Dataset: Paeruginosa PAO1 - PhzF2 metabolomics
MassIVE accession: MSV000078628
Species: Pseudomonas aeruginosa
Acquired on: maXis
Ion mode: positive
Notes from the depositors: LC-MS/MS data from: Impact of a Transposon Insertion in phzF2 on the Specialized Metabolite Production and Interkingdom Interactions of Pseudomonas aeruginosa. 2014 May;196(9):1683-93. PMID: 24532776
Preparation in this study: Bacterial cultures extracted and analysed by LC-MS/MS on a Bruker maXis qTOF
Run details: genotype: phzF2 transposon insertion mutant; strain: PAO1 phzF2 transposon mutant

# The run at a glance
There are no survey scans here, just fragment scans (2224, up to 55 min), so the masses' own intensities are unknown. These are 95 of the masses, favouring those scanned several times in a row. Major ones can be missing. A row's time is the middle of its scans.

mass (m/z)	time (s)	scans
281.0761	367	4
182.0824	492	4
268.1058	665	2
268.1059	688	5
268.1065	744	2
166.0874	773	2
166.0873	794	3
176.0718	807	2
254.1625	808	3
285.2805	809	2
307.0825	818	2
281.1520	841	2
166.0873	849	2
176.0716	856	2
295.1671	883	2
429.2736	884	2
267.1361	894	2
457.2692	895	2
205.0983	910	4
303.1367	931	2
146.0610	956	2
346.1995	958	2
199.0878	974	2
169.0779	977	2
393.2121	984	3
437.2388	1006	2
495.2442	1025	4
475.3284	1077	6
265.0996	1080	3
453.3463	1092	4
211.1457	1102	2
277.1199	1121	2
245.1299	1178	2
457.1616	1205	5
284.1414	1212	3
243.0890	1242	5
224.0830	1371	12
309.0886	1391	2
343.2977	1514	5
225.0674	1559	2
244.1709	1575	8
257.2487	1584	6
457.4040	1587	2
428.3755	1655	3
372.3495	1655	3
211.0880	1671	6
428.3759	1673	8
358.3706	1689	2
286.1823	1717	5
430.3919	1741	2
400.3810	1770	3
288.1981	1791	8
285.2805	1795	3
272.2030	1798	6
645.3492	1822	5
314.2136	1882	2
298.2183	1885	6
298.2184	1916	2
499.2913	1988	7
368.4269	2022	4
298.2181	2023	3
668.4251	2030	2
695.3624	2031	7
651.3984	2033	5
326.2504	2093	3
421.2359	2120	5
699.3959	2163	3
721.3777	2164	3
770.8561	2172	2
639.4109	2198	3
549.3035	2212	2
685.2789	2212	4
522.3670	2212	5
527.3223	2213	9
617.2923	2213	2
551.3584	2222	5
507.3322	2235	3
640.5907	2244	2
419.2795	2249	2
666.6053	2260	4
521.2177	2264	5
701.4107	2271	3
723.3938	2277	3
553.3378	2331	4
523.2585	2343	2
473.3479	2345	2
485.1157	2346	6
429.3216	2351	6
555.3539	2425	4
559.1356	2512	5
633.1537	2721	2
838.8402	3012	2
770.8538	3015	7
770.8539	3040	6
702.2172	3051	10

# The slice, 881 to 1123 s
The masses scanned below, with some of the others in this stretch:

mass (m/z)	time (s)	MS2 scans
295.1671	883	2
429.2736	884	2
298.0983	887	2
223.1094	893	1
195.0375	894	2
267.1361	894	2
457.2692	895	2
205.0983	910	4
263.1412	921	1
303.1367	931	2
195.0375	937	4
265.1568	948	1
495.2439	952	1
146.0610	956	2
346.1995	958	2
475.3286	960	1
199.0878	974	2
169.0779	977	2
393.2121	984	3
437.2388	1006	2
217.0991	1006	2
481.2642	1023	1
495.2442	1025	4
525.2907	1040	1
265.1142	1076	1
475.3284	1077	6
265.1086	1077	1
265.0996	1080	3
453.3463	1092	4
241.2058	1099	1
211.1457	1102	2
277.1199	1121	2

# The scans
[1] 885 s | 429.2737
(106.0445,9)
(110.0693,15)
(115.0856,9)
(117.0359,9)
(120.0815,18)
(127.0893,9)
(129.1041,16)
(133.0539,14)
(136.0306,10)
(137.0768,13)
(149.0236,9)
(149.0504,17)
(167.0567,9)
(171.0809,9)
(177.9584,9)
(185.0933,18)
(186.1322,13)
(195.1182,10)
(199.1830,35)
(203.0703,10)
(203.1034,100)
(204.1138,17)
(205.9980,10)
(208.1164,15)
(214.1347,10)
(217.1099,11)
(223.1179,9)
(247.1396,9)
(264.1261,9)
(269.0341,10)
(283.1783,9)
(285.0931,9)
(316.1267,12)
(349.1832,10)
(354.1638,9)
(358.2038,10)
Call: No formula scored well. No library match.

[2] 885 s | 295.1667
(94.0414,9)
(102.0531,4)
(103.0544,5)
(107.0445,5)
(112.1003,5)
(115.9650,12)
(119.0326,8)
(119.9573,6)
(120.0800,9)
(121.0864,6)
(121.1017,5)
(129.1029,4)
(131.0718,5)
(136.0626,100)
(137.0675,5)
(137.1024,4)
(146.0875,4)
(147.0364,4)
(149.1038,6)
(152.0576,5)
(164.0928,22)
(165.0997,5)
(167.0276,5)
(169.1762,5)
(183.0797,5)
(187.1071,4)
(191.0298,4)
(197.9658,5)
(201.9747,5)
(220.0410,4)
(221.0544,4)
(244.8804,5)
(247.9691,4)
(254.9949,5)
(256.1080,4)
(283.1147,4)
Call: Candidate ion formulas, none certain: C15H23N2O4+, score 0.34. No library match.

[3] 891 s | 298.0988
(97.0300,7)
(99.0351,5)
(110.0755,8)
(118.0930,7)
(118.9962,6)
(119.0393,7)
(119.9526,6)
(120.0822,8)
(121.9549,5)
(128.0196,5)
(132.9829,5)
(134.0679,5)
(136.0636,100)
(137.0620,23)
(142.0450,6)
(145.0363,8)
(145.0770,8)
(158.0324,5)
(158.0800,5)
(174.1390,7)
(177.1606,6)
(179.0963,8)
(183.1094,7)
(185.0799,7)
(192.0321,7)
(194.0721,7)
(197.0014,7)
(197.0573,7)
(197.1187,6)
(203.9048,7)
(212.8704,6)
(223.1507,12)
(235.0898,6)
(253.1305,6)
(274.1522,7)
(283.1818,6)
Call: [M+H]+ of C11H15N5O3S; probably 5'-methylthioadenosine, CSCC1OC(n2cnc3c(N)ncnc32)C(O)C1O or a near isomer. (p = 0.80). Class: 5'-deoxyribonucleosides.
Candidates for C11H15N5O3S [M+H]+, with the chance of each: 36% 5'-methylthioadenosine, CSCC1OC(n2cnc3c(N)ncnc32)C(O)C1O; 7% CSC1C(O)C(CO)OC1n1cnc2c(N)ncnc21; 57% other
Peaks: 97.0300: C5H5O2+; 120.0822: C8H10N+; 145.0770: C9H9N2+; 197.0014: C7H5N2O3S+

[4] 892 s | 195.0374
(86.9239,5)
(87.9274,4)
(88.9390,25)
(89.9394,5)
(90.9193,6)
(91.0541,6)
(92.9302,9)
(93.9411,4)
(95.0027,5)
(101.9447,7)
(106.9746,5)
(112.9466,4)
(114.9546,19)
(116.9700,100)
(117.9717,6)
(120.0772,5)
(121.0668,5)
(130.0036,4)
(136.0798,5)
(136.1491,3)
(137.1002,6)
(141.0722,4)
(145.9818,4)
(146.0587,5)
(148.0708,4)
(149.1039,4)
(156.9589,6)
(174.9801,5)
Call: Likely inorganic or metal-containing ion. (p = 0.80)

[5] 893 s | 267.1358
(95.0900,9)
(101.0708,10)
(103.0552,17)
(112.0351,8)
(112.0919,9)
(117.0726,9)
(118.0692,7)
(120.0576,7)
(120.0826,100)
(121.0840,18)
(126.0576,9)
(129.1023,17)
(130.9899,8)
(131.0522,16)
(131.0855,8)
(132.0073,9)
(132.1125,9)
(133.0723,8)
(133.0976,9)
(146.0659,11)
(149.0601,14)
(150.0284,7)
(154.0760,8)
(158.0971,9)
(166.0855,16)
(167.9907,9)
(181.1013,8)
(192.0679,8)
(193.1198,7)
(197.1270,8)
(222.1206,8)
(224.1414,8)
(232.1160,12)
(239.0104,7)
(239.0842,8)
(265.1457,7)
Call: No formula scored well. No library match.

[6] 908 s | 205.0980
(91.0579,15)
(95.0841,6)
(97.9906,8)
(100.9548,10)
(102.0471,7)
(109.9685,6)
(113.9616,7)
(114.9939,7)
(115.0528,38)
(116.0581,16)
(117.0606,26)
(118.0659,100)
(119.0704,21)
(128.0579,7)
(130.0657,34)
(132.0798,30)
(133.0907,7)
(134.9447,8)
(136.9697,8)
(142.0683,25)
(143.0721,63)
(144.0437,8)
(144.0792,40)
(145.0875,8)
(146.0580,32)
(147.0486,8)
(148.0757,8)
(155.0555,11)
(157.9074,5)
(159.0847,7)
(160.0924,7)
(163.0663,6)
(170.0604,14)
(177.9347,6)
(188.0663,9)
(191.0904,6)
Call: Likely formula C11H12N2O2 ([M+H]+, ion C11H13N2O2+). (p = 0.83). Class: Indoles and derivatives.
Peaks: 95.0841: C7H11+; 115.0528: C9H7+ loss of C2H6N2O2; 118.0659: C8H8N+ loss of C3H5NO2; 130.0657: C9H8N+ loss of C2H5NO2; 132.0798: C9H10N+ loss of C2H3NO2; 144.0437: C9H6NO+ loss of C2H7NO; 148.0757: C9H10NO+ loss of C2H3NO; 170.0604: C11H8NO+ loss of H2O + NH3

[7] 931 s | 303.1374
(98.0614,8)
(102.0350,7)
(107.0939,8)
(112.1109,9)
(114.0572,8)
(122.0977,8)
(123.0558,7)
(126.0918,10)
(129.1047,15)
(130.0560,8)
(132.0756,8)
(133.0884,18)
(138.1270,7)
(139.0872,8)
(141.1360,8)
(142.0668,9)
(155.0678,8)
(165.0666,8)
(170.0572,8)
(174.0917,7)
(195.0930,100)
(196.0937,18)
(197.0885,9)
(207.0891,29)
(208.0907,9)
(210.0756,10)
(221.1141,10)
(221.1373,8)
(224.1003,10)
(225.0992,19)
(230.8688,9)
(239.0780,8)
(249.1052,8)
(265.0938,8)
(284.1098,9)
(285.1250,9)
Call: No formula scored well. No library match.

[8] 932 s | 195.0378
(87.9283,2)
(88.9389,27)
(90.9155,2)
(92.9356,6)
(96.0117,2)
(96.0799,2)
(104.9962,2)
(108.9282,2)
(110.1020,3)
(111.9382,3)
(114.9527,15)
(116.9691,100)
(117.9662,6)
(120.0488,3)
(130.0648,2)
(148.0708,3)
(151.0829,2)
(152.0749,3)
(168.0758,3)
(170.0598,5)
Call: Likely inorganic or metal-containing ion. (p = 0.80)

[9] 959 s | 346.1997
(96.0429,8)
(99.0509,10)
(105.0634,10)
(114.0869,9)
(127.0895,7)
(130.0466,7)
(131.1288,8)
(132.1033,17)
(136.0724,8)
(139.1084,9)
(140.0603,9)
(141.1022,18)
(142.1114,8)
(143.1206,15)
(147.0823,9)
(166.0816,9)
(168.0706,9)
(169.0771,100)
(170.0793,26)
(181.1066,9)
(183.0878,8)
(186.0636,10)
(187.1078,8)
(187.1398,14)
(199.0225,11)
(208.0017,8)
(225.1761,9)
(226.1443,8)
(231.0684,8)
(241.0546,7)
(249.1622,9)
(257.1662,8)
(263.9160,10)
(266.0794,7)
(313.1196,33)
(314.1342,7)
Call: Mass differences fit C8H13NO5 to 143.1206. No formula scored well. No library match.

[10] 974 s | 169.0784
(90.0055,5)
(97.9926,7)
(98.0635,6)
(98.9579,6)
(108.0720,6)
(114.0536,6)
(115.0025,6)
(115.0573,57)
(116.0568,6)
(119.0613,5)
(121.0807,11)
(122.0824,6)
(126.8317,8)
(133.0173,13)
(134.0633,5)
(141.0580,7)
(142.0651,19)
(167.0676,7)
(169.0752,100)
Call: Composition C11H9N2+; not identified further. This scan alone may not settle the call.

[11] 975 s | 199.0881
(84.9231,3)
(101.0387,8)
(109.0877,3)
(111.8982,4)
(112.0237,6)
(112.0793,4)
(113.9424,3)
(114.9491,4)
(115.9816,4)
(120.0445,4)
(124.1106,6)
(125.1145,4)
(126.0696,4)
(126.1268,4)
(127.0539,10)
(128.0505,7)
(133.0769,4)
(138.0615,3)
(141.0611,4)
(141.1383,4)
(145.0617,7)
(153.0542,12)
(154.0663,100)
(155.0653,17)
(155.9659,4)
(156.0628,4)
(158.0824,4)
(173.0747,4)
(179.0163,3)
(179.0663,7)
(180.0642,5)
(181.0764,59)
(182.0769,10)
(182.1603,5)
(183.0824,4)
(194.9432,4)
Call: Likely formula C12H10N2O ([M+H]+, ion C12H11N2O+). (p = 0.88).
Peaks: 101.0387: C8H5+ loss of C4H6N2O; 127.0539: C10H7+ loss of C2H4N2O; 128.0505: C9H6N+ loss of C3H5NO; 133.0769: C8H9N2+ loss of C4H2O; 154.0663: C11H8N+ loss of CH3NO; 181.0764: C12H9N2+ loss of H2O

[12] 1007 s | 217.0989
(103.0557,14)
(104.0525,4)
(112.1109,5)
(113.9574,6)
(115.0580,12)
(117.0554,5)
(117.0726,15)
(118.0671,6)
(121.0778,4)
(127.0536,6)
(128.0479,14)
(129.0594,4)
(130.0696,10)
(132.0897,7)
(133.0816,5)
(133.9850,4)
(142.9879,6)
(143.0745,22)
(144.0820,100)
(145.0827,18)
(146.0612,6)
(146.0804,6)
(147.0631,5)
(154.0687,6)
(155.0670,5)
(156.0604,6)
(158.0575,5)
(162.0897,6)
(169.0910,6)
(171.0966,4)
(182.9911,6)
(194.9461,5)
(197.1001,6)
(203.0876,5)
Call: Likely formula C12H12N2O2 ([M+H]+, ion C12H13N2O2+). (p = 0.97).
Candidates for C12H12N2O2 [M+H]+, with the chance of each: 12% N-[2-(1H-indol-3-yl)ethyl]-2-oxoacetamide, O=CC(=O)NCCc1c[nH]c2ccccc12; 88% other
Peaks: 103.0557: C8H7+; 127.0536: C10H7+ loss of C2H6N2O2; 144.0820: C10H10N+ loss of C2H3NO2; 146.0612: C9H8NO+ loss of C3H5NO

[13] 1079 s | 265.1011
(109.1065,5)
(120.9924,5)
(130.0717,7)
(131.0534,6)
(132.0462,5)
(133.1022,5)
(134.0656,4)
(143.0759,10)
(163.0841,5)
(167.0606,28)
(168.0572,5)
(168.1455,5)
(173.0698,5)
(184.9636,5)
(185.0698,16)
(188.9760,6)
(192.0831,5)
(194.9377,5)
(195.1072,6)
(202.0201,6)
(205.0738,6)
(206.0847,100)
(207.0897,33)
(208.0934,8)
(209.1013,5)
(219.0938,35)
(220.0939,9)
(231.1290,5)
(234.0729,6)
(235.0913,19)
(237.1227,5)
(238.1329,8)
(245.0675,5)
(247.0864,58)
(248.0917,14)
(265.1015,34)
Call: [M+H]+ of C16H12N2O2; a weak lead is Perlolyrine, OCc1ccc(-c2nccc3c2[nH]c2ccccc23)o1 or something close to it. This scan alone may not settle the call. (p = 0.50).
Candidates for C16H12N2O2 [M+H]+, with the chance of each: 34% Perlolyrine, OCc1ccc(-c2nccc3c2[nH]c2ccccc23)o1; 8% OCc1ccc(-c2nccc3[nH]c4ccccc4c23)o1; 4% [2-(9H-pyrido[3,4-b]indol-1-yl)furan-3-yl]methanol, OCc1ccoc1-c1nccc2c1[nH]c1ccccc12; 54% other
Peaks: 167.0606: C11H7N2+ loss of C5H6O2; 173.0698: C10H9N2O+ loss of C6H4O; 185.0698: C11H9N2O+ loss of C5H4O; 219.0938: C15H11N2+ loss of CH2O2; 247.0864: C16H11N2O+ loss of H2O

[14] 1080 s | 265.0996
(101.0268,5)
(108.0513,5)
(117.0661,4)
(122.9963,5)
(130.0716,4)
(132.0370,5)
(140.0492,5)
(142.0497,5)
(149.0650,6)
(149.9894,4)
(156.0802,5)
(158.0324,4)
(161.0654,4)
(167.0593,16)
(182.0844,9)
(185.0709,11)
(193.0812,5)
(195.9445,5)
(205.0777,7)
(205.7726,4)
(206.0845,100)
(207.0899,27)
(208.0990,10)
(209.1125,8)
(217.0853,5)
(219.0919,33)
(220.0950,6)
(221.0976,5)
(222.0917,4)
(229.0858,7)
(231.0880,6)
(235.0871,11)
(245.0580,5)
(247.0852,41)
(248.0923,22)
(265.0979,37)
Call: [M+H]+ of C16H12N2O2, probably Perlolyrine, OCc1ccc(-c2nccc3c2[nH]c2ccccc23)o1. (p = 0.71).
Candidates for C16H12N2O2 [M+H]+, with the chance of each: 71% Perlolyrine, OCc1ccc(-c2nccc3c2[nH]c2ccccc23)o1; 29% other
Peaks: 140.0492: C10H6N+; 156.0802: C11H10N+; 167.0593: C11H7N2+ loss of C5H6O2; 185.0709: C11H9N2O+ loss of C5H4O; 205.0777: C14H9N2+ loss of C2H4O2; 219.0919: C15H11N2+ loss of CH2O2; 222.0917: C15H12NO+ loss of HNCO; 235.0871: C15H11N2O+ loss of CH2O; 247.0852: C16H11N2O+ loss of H2O; 265.0979: C16H13N2O2+ (precursor)

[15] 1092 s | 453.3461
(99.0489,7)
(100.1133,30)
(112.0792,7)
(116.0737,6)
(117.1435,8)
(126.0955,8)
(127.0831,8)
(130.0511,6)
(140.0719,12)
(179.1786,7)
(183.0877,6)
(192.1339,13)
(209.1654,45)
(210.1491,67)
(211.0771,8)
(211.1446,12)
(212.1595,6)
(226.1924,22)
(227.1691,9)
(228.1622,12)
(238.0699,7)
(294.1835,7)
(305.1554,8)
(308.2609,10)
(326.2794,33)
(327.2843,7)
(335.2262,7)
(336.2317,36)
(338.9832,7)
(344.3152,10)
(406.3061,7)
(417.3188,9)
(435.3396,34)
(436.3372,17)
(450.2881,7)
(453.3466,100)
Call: Composition C24H45N4O4+; not identified further. (p = 0.97). Class: Lactams. This scan alone may not settle the call.
Peaks: 100.1133: C6H14N+; 130.0511: C5H8NO3+; 140.0719: C7H10NO2+; 179.1786: C13H23+; 183.0877: C7H11N4O2+; 192.1339: C7H18N3O3+; 209.1654: C12H21N2O+; 210.1491: C12H20NO2+; 211.0771: C14H11O2+; 211.1446: C11H19N2O2+; 226.1924: C12H24N3O+; 294.1835: C15H24N3O3+; 308.2609: C19H34NO2+; 326.2794: C18H36N3O2+; 344.3152: C20H42NO3+; 406.3061: C23H40N3O3+ loss of CH5NO; 417.3188: C24H41N4O2+ loss of 2 H2O; 453.3466: C24H45N4O4+ (precursor)

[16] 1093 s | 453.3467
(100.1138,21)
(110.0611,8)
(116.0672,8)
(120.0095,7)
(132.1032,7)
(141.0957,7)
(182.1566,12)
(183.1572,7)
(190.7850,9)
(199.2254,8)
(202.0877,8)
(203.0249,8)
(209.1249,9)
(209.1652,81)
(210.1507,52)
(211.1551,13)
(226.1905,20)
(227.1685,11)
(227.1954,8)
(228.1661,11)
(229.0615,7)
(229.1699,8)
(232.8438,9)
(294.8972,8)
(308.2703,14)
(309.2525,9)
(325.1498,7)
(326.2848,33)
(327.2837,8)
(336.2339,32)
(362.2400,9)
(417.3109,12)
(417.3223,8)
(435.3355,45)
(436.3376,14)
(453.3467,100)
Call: Composition C24H45N4O4+; not identified further. (p = 0.96). Class: Lactams. This scan alone may not settle the call.
Peaks: 110.0611: C6H8NO+; 132.1032: C6H14NO2+; 202.0877: C12H12NO2+; 209.1249: C6H17N4O4+; 209.1652: C12H21N2O+; 210.1507: C12H20NO2+; 226.1905: C12H24N3O+; 229.1699: C15H21N2+; 308.2703: C18H34N3O+; 326.2848: C23H36N+; 417.3223: C24H41N4O2+ loss of 2 H2O; 435.3355: C24H43N4O3+ loss of H2O; 453.3467: C24H45N4O4+ (precursor)

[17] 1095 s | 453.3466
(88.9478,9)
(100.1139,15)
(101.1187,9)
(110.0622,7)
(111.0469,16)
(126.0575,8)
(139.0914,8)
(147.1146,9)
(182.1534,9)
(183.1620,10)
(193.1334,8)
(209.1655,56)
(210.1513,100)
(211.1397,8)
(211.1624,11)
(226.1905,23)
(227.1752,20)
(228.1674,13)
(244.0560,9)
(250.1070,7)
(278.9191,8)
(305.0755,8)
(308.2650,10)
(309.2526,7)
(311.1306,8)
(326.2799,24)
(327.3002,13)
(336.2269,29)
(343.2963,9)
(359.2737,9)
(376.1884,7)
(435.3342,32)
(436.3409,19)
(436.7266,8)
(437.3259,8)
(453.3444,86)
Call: Tentative composition C24H45N4O4+. (p = 0.57).
Peaks: 182.1534: C11H20NO+; 193.1334: C11H17N2O+; 209.1655: C12H21N2O+; 211.1397: C6H19N4O4+; 226.1905: C12H24N3O+; 227.1752: C12H23N2O2+; 326.2799: C18H36N3O2+; 327.3002: C19H39N2O2+; 336.2269: C18H30N3O3+; 343.2963: C19H39N2O3+; 435.3342: C24H43N4O3+ loss of H2O; 453.3444: C24H45N4O4+ (precursor)

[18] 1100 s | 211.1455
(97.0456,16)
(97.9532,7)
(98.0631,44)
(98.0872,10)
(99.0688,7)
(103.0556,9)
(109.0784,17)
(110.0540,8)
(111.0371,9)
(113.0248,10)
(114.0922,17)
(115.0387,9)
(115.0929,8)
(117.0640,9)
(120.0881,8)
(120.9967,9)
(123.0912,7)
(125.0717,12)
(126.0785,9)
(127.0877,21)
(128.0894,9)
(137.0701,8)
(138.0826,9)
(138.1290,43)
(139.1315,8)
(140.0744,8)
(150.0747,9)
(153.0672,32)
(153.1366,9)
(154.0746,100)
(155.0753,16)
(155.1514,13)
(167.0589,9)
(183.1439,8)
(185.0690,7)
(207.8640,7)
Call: [M+H]+ of C11H18N2O2; a weak lead is Cyclo(proline-leucine), CC(C)CC1NC(=O)C2CCCN2C1=O or something close to it. (p = 0.56). Class: Carboxylic acids and derivatives.
Peaks: 103.0556: C8H7+; 114.0922: C6H12NO+ loss of C5H7NO; 123.0912: C7H11N2+ loss of C4H8O2; 125.0717: C6H9N2O+ loss of C5H10O; 127.0877: C6H11N2O+ loss of C5H8O; 137.0701: C7H9N2O+ loss of C4H10O; 138.1290: C9H16N+ loss of C2H3NO2; 153.0672: C7H9N2O2+ loss of C4H10

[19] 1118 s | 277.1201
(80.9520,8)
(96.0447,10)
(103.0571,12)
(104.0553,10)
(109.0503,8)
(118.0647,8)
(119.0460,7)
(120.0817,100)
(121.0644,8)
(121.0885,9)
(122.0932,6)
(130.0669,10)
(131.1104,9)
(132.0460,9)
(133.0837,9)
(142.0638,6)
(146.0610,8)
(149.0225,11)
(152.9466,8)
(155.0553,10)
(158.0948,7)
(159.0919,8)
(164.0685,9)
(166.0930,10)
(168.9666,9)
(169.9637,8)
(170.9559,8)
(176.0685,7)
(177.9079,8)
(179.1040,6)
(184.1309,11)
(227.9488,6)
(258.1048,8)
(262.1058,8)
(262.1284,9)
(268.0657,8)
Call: Likely formula C14H16N2O4 ([M+H]+, ion C14H17N2O4+). (p = 0.77). Class: Carboxylic acids and derivatives.
Peaks: 96.0447: C5H6NO+; 109.0503: C3H9O4+; 118.0647: C8H8N+; 119.0460: C3H7N2O3+; 120.0817: C8H10N+; 121.0644: C8H9O+; 132.0460: C8H6NO+; 142.0638: C10H8N+; 146.0610: C9H8NO+; 149.0225: C8H5O3+; 159.0919: C10H11N2+

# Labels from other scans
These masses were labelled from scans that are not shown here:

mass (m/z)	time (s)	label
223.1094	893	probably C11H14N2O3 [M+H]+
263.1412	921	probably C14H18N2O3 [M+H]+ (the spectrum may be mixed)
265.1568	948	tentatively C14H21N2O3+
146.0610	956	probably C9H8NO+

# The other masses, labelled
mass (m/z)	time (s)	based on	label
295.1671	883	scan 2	unassigned
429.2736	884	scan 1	unassigned
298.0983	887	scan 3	likely 5'-methylthioadenosine or an isomer, C11H15N5O3S [M+H]+
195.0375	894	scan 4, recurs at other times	probably an inorganic or metal-containing ion (perhaps background, or a peak's tail)
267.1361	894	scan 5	unassigned
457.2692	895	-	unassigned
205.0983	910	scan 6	probably C11H12N2O2 [M+H]+
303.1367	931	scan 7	unassigned
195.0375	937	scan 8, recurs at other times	probably an inorganic or metal-containing ion (perhaps background, or a peak's tail)
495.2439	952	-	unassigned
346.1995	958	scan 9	unassigned
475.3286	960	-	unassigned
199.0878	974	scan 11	probably C12H10N2O [M+H]+
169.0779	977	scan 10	probably C11H9N2+
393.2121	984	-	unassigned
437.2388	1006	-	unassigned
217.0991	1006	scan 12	probably C12H12N2O2 [M+H]+
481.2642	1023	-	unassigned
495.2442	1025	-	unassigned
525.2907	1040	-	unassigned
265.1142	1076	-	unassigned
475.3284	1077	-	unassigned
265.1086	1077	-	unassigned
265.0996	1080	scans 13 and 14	likely Perlolyrine, C16H12N2O2 [M+H]+
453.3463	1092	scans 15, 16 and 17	probably C24H45N4O4+
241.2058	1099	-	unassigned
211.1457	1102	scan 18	tentatively Cyclo(proline-leucine) or an isomer, C11H18N2O2 [M+H]+
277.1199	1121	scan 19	probably C14H16N2O4 [M+H]+